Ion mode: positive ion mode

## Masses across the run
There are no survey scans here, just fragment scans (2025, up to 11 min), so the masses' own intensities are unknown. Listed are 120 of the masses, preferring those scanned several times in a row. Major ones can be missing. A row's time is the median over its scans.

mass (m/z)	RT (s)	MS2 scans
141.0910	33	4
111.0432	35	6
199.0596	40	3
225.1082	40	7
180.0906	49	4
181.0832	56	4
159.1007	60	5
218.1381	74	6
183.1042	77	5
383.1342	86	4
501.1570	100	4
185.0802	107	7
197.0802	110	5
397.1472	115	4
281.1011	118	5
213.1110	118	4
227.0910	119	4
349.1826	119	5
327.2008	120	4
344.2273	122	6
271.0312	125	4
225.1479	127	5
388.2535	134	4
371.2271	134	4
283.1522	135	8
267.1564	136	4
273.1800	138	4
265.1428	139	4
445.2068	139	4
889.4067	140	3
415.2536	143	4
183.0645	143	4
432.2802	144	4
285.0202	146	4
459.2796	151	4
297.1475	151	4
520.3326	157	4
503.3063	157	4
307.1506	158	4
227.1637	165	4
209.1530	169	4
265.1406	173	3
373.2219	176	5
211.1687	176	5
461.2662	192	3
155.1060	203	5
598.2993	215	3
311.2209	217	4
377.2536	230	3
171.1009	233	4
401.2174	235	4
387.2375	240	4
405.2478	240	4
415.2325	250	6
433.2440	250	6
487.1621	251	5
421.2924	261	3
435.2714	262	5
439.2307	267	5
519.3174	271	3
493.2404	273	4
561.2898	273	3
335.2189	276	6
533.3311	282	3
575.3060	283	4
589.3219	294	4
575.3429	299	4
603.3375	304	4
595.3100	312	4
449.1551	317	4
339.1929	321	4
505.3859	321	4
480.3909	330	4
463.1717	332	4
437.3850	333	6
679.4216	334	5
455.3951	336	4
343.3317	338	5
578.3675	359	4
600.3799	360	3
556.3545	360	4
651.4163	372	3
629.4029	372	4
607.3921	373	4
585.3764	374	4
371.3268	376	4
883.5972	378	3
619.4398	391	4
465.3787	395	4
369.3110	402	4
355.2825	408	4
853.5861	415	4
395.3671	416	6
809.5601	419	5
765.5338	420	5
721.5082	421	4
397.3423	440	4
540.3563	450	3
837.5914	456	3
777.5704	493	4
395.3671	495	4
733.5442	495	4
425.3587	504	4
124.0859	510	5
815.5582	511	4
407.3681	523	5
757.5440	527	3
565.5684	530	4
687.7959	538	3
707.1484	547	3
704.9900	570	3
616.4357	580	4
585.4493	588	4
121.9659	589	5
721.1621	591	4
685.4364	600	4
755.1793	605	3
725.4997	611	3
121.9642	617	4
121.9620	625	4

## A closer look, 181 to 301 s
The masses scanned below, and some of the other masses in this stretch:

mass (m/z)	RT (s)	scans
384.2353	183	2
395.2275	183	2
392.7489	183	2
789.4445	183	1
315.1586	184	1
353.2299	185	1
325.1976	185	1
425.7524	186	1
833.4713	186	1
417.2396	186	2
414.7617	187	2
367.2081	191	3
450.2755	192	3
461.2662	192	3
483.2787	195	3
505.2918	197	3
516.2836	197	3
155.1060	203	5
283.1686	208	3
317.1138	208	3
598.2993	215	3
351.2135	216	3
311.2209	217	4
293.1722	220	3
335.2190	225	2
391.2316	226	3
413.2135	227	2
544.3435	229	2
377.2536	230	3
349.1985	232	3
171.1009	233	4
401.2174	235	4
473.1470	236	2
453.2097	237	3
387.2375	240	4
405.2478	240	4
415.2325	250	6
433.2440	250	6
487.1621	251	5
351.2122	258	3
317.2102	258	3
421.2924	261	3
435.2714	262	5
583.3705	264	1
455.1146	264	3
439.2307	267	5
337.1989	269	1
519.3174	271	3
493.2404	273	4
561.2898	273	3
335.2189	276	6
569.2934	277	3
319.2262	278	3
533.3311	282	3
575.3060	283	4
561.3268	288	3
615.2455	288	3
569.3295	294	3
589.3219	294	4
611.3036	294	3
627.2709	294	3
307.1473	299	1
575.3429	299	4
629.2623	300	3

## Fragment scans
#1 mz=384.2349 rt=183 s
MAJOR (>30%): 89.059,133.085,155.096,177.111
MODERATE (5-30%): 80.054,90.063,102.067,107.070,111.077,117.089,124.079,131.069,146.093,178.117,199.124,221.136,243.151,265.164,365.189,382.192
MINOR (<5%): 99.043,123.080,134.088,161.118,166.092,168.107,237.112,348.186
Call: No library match. Formula: undetermined. By mass alone: 107.070 C4H11O3+, 89.059 C4H9O2+. Possible markers: 89.059 (polyethylene glycol unit).

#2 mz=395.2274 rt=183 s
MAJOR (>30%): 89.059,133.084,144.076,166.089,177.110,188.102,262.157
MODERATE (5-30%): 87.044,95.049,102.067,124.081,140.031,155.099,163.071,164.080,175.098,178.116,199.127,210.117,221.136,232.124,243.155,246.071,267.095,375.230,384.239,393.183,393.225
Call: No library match. Formula: undetermined. By mass alone: 144.076 C5H10N3O2+, 95.049 C6H7O+, 89.059 C4H9O2+, 87.044 C4H7O2+. Possible markers: 89.059 (polyethylene glycol unit).

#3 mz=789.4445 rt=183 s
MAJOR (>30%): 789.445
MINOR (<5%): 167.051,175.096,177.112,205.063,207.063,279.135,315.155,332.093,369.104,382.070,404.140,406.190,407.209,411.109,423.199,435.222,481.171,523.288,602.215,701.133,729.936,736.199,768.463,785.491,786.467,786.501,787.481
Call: Ion formula probably C34H70NaO18+. This ion alone may not settle the call.

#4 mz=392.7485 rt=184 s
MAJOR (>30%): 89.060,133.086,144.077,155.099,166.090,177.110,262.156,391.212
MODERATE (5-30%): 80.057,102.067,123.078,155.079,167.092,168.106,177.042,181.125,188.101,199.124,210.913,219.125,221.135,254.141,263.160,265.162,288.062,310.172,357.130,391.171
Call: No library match. Formula: undetermined. By mass alone: 167.092 C7H11N4O+, 89.060 C4H9O2+. Possible markers: 89.060 (polyethylene glycol unit).

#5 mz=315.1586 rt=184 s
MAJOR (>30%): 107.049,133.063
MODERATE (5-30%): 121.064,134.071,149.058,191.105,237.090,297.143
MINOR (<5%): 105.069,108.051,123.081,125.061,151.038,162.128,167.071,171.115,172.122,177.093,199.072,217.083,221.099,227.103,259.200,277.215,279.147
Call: Ion C19H23O4+, likely [M+H]+ of C19H22O4; structure open. A better scan would help confirm this. (p = 0.74).
Peak formulas, by exact mass: 107.049 C7H7O+ | 121.064 C8H9O+ | 123.081 C8H11O+ | 149.058 C9H9O2+ | 151.038 C8H7O3+ | 237.090 C16H13O2+
Possible structures for C19H22O4 [M+H]+ (probability): Platyphyllonol, O=C(CCc1ccc(O)cc1)CC(O)CCc1ccc(O)cc1 0.12 | not listed 0.88

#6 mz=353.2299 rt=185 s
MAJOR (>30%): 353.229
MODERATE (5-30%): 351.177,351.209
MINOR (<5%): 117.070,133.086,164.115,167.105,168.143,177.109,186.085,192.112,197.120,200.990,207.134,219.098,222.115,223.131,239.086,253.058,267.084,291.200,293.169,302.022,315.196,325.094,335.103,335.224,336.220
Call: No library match. Formula: undetermined. By mass alone: 133.086 C6H13O3+, 117.070 C9H9+. Possible markers: 133.086 (polyethylene glycol unit).

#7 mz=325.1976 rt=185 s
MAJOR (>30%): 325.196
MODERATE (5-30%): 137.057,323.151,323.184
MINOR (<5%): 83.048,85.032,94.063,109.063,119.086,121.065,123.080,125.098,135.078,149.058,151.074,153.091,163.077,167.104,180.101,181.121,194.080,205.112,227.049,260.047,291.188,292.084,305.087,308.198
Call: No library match. Formula: undetermined. By mass alone: 123.080 C8H11O+, 121.065 C8H9O+.

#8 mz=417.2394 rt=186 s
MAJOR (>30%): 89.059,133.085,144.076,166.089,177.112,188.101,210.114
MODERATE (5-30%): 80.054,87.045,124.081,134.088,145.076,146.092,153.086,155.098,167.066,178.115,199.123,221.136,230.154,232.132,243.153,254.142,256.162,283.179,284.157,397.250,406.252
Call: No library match. Formula: undetermined. By mass alone: 146.092 C5H12N3O2+, 145.076 C9H9N2+, 144.076 C5H10N3O2+, 89.059 C4H9O2+. Possible markers: 89.059 (polyethylene glycol unit).

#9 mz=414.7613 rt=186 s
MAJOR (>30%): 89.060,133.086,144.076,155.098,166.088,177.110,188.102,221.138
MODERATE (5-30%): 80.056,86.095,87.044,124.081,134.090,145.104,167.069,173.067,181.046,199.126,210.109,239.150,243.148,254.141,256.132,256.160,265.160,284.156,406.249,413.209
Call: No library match. Formula: undetermined. By mass alone: 144.076 C5H10N3O2+, 133.086 C6H13O3+, 89.060 C4H9O2+, 87.044 C4H7O2+. Possible markers: 133.086 (polyethylene glycol unit), 89.060 (polyethylene glycol unit).

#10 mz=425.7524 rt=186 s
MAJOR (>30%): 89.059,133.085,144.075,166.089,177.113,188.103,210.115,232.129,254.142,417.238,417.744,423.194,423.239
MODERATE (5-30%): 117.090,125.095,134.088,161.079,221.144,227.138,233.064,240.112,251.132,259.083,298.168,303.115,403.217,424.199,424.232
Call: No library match. Formula: undetermined. By mass alone: 117.090 C6H13O2+, 89.059 C4H9O2+. Possible markers: 89.059 (polyethylene glycol unit).

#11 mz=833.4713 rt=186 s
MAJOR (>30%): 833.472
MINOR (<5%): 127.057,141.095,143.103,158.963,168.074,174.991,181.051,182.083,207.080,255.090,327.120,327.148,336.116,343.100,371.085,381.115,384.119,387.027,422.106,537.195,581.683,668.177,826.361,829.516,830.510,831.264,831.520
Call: Ion formula probably C36H74NaO19+. This ion alone may not settle the call.

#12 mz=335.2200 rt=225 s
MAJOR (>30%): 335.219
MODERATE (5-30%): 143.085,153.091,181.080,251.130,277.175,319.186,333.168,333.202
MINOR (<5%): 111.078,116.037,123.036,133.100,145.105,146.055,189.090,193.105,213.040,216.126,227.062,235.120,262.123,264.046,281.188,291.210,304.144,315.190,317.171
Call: Ion formula probably C20H31O4+. A better scan would help confirm this.

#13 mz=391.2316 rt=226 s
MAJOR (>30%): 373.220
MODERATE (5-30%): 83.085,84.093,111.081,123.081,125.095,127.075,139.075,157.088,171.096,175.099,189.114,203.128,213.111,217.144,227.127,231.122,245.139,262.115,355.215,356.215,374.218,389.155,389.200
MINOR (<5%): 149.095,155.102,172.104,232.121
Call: Ion formula probably C19H35O8+. A better scan would help confirm this. (p = 0.75).
Peak formulas, by exact mass: 83.085 C6H11+ | 123.081 C8H11O+ | 125.095 C8H13O+ | 127.075 C7H11O2+ | 139.075 C8H11O2+ | 149.095 C10H13O+ | 213.111 C11H17O4+ | 227.127 C12H19O4+ | 231.122 C11H19O5+ | 373.220 C19H33O7+ loss of H2O
Possible structures for C19H34O8 [M+H]+ (probability): CCC(CC(C)C(=O)OCC(O)COC(=O)CCCCCCO)C(=O)OC 0.13 | not listed 0.87

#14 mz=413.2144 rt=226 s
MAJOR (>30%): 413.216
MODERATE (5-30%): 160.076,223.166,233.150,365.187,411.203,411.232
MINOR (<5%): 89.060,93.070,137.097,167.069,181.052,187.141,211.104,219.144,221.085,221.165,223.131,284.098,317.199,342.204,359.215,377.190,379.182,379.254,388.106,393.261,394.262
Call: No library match. Formula: undetermined. Mass differences fit C6H12O6 to 233.150. By mass alone: 93.070 C7H9+, 89.060 C4H9O2+. Possible markers: 89.060 (polyethylene glycol unit).

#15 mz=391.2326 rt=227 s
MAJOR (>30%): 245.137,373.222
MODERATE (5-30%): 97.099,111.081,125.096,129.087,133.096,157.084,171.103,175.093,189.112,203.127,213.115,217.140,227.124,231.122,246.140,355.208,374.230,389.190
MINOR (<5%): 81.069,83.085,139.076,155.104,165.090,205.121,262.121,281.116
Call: Ion formula probably C19H35O8+. A better scan would help confirm this. (p = 0.75).
Peak formulas, by exact mass: 81.069 C6H9+ | 83.085 C6H11+ | 125.096 C8H13O+ | 189.112 C9H17O4+ | 203.127 C10H19O4+ | 205.121 C13H17O2+ | 231.122 C11H19O5+ | 245.137 C12H21O5+ | 373.222 C19H33O7+ loss of H2O
Possible structures for C19H34O8 [M+H]+ (probability): CCC(CC(C)C(=O)OCC(O)COC(=O)CCCCCCO)C(=O)OC 0.13 | not listed 0.87

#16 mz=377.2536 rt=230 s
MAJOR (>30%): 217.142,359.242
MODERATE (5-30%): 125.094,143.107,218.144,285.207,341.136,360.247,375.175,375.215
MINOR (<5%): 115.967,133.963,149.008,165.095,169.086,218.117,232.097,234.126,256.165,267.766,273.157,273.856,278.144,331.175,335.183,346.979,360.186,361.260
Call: Ion formula probably C19H37O7+. A better scan would help confirm this. (p = 0.82).
Peak formulas, by exact mass: 143.107 C8H15O2+ | 149.008 C4H5O6+ | 217.142 C11H21O4+ | 359.242 C19H35O6+ loss of H2O
Possible structures for C19H36O7 [M+H]+ (probability): CCCC(CCC)(OCC(O)COC(CCC)(CCC)C(=O)O)C(=O)O 0.05 | CC(C)(CCCCOCCCCC(C)(C)C(=O)OCC(O)CO)C(=O)O (in silico) 0.04 | CCCC(CCC)(OCC(CO)OC(CCC)(CCC)C(=O)O)C(=O)O 0.03 | not listed 0.88

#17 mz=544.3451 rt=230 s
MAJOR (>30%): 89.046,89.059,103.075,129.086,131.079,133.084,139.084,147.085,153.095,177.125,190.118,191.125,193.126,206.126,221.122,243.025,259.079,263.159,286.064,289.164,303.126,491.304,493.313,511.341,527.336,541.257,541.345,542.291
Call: Ion formula probably C28H50NO9+. A better scan would help confirm this.

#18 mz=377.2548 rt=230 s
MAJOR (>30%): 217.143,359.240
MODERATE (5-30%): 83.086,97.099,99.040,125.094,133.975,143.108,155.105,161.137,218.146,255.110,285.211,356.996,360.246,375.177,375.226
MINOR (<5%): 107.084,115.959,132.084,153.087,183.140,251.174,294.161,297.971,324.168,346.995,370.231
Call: Ion C19H37O7+, likely [M+H]+ of C19H36O7; structure open. A better scan would help confirm this. (p = 0.72).
Peak formulas, by exact mass: 83.086 C6H11+ | 107.084 C8H11+ | 155.105 C9H15O2+ | 217.143 C11H21O4+ | 359.240 C19H35O6+ loss of H2O
Possible structures for C19H36O7 [M+H]+ (probability): CC(C)(CCCCOCCCCC(C)(C)C(=O)OCC(O)CO)C(=O)O (in silico) 0.08 | CCCC(CCC)(OCC(O)COC(CCC)(CCC)C(=O)O)C(=O)O 0.06 | not listed 0.86

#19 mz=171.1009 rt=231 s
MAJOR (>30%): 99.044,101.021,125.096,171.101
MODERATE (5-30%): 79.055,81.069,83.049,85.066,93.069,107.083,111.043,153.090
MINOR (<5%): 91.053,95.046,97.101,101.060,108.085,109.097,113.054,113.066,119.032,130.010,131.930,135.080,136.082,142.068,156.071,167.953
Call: Ion C9H15O3+, likely [M+H]+ of C9H14O3; structure open. A better scan would help confirm this. (p = 0.82).
Peak formulas, by exact mass: 81.069 C6H9+ loss of C3H6O3 | 83.049 C5H7O+ loss of C4H8O2 | 93.069 C7H9+ loss of C2H6O3 | 97.101 C7H13+ loss of C2H2O3 | 99.044 C5H7O2+ loss of C4H8O | 101.060 C5H9O2+ loss of C4H6O | 111.043 C6H7O2+ loss of C3H8O | 125.096 C8H13O+ loss of CH2O2 | 135.080 C9H11O+ loss of 2 H2O | 153.090 C9H13O2+ loss of H2O | 171.101 C9H15O3+ (precursor)
Possible structures for C9H14O3 [M+H]+ (probability): 4-methoxy-2-propyl-2,3-dihydropyran-6-one, CCCC1CC(OC)=CC(=O)O1 0.10 | not listed 0.90

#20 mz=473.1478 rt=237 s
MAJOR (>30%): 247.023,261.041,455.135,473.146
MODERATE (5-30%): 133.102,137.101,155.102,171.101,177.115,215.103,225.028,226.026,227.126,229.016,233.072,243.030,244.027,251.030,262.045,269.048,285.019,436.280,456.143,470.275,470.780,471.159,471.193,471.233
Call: Formula only (level 4): ion C23H18FN8O3+; adduct uncertain.
Peak formulas, by exact mass: 215.103 C10H11N6+ | 233.072 C12H10FN2O2+ | 261.041 C11H6FN4O3+ | 269.048 C15H8FNO3+• | 455.135 C23H16FN8O2+ loss of H2O | 456.143 C23H17FN8O2+• | 473.146 C23H18FN8O3+ (precursor)

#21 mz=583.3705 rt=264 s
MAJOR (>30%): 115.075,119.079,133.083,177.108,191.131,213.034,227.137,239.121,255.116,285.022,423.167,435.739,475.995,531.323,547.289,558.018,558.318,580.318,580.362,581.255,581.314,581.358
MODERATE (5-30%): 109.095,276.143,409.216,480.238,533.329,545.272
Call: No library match. Formula: undetermined. By mass alone: 115.075 C6H11O2+.

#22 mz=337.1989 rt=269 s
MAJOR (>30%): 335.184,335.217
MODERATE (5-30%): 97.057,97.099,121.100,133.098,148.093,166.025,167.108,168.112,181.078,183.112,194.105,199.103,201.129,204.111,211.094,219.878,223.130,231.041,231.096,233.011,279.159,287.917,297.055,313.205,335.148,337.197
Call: Ion formula probably C17H30NaO5+. The call may need more than this one scan.

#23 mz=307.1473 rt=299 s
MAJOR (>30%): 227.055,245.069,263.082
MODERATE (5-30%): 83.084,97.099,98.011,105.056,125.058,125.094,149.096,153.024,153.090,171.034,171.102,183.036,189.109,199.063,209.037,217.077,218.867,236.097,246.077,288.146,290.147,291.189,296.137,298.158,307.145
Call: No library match. Formula: undetermined. By mass alone: 149.096 C10H13O+.

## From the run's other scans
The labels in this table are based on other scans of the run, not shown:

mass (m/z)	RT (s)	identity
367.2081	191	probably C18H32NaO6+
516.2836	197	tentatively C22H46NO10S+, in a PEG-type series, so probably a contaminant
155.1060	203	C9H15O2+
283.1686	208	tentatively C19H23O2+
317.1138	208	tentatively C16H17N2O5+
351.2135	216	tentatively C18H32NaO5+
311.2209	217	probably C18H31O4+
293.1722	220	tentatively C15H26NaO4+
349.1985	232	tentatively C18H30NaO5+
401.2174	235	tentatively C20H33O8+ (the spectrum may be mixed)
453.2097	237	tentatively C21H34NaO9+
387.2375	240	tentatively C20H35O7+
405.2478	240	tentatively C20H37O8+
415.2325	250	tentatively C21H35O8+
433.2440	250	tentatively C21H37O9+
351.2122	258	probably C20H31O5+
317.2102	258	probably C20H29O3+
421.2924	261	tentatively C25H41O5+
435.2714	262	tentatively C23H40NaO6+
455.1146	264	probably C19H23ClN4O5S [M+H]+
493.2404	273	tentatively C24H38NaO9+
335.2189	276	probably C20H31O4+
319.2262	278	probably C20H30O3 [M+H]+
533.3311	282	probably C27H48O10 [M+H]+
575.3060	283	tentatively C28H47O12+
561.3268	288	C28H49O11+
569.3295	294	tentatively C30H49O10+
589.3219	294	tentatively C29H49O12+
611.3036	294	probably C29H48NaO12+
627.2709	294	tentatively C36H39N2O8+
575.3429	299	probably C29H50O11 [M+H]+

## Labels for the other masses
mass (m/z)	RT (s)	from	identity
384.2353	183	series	likely an ethoxylated polymer, in a series 44.026 Da apart in neutral mass
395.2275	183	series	likely an ethoxylated polymer, in a series 44.026 Da apart in neutral mass
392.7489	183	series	likely an ethoxylated polymer, in a series 44.026 Da apart in neutral mass
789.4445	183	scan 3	tentatively C34H70NaO18+
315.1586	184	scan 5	probably C19H22O4 [M+H]+
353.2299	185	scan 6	unknown
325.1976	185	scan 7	unknown
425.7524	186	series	likely an ethoxylated polymer, in a series 44.026 Da apart in neutral mass
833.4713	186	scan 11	tentatively C36H74NaO19+
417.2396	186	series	likely an ethoxylated polymer, in a series 44.026 Da apart in neutral mass
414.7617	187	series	likely an ethoxylated polymer, in a series 44.026 Da apart in neutral mass
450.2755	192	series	likely an ethoxylated polymer, in a series 44.026 Da apart in neutral mass
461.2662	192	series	likely an ethoxylated polymer, in a series 44.026 Da apart in neutral mass
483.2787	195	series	likely an ethoxylated polymer, in a series 44.026 Da apart in neutral mass
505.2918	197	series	likely an ethoxylated polymer, in a series 44.026 Da apart in neutral mass
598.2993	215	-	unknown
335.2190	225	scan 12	tentatively C20H31O4+
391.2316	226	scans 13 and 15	tentatively C19H35O8+
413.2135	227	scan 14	unknown
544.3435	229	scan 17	tentatively C28H50NO9+
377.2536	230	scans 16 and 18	probably C19H36O7 [M+H]+
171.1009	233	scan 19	probably C9H14O3 [M+H]+
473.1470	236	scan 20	C23H18FN8O3+
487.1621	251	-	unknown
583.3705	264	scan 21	unknown
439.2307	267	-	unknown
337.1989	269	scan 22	tentatively C17H30NaO5+
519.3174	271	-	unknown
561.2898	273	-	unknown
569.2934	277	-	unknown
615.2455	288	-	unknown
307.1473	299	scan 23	unknown
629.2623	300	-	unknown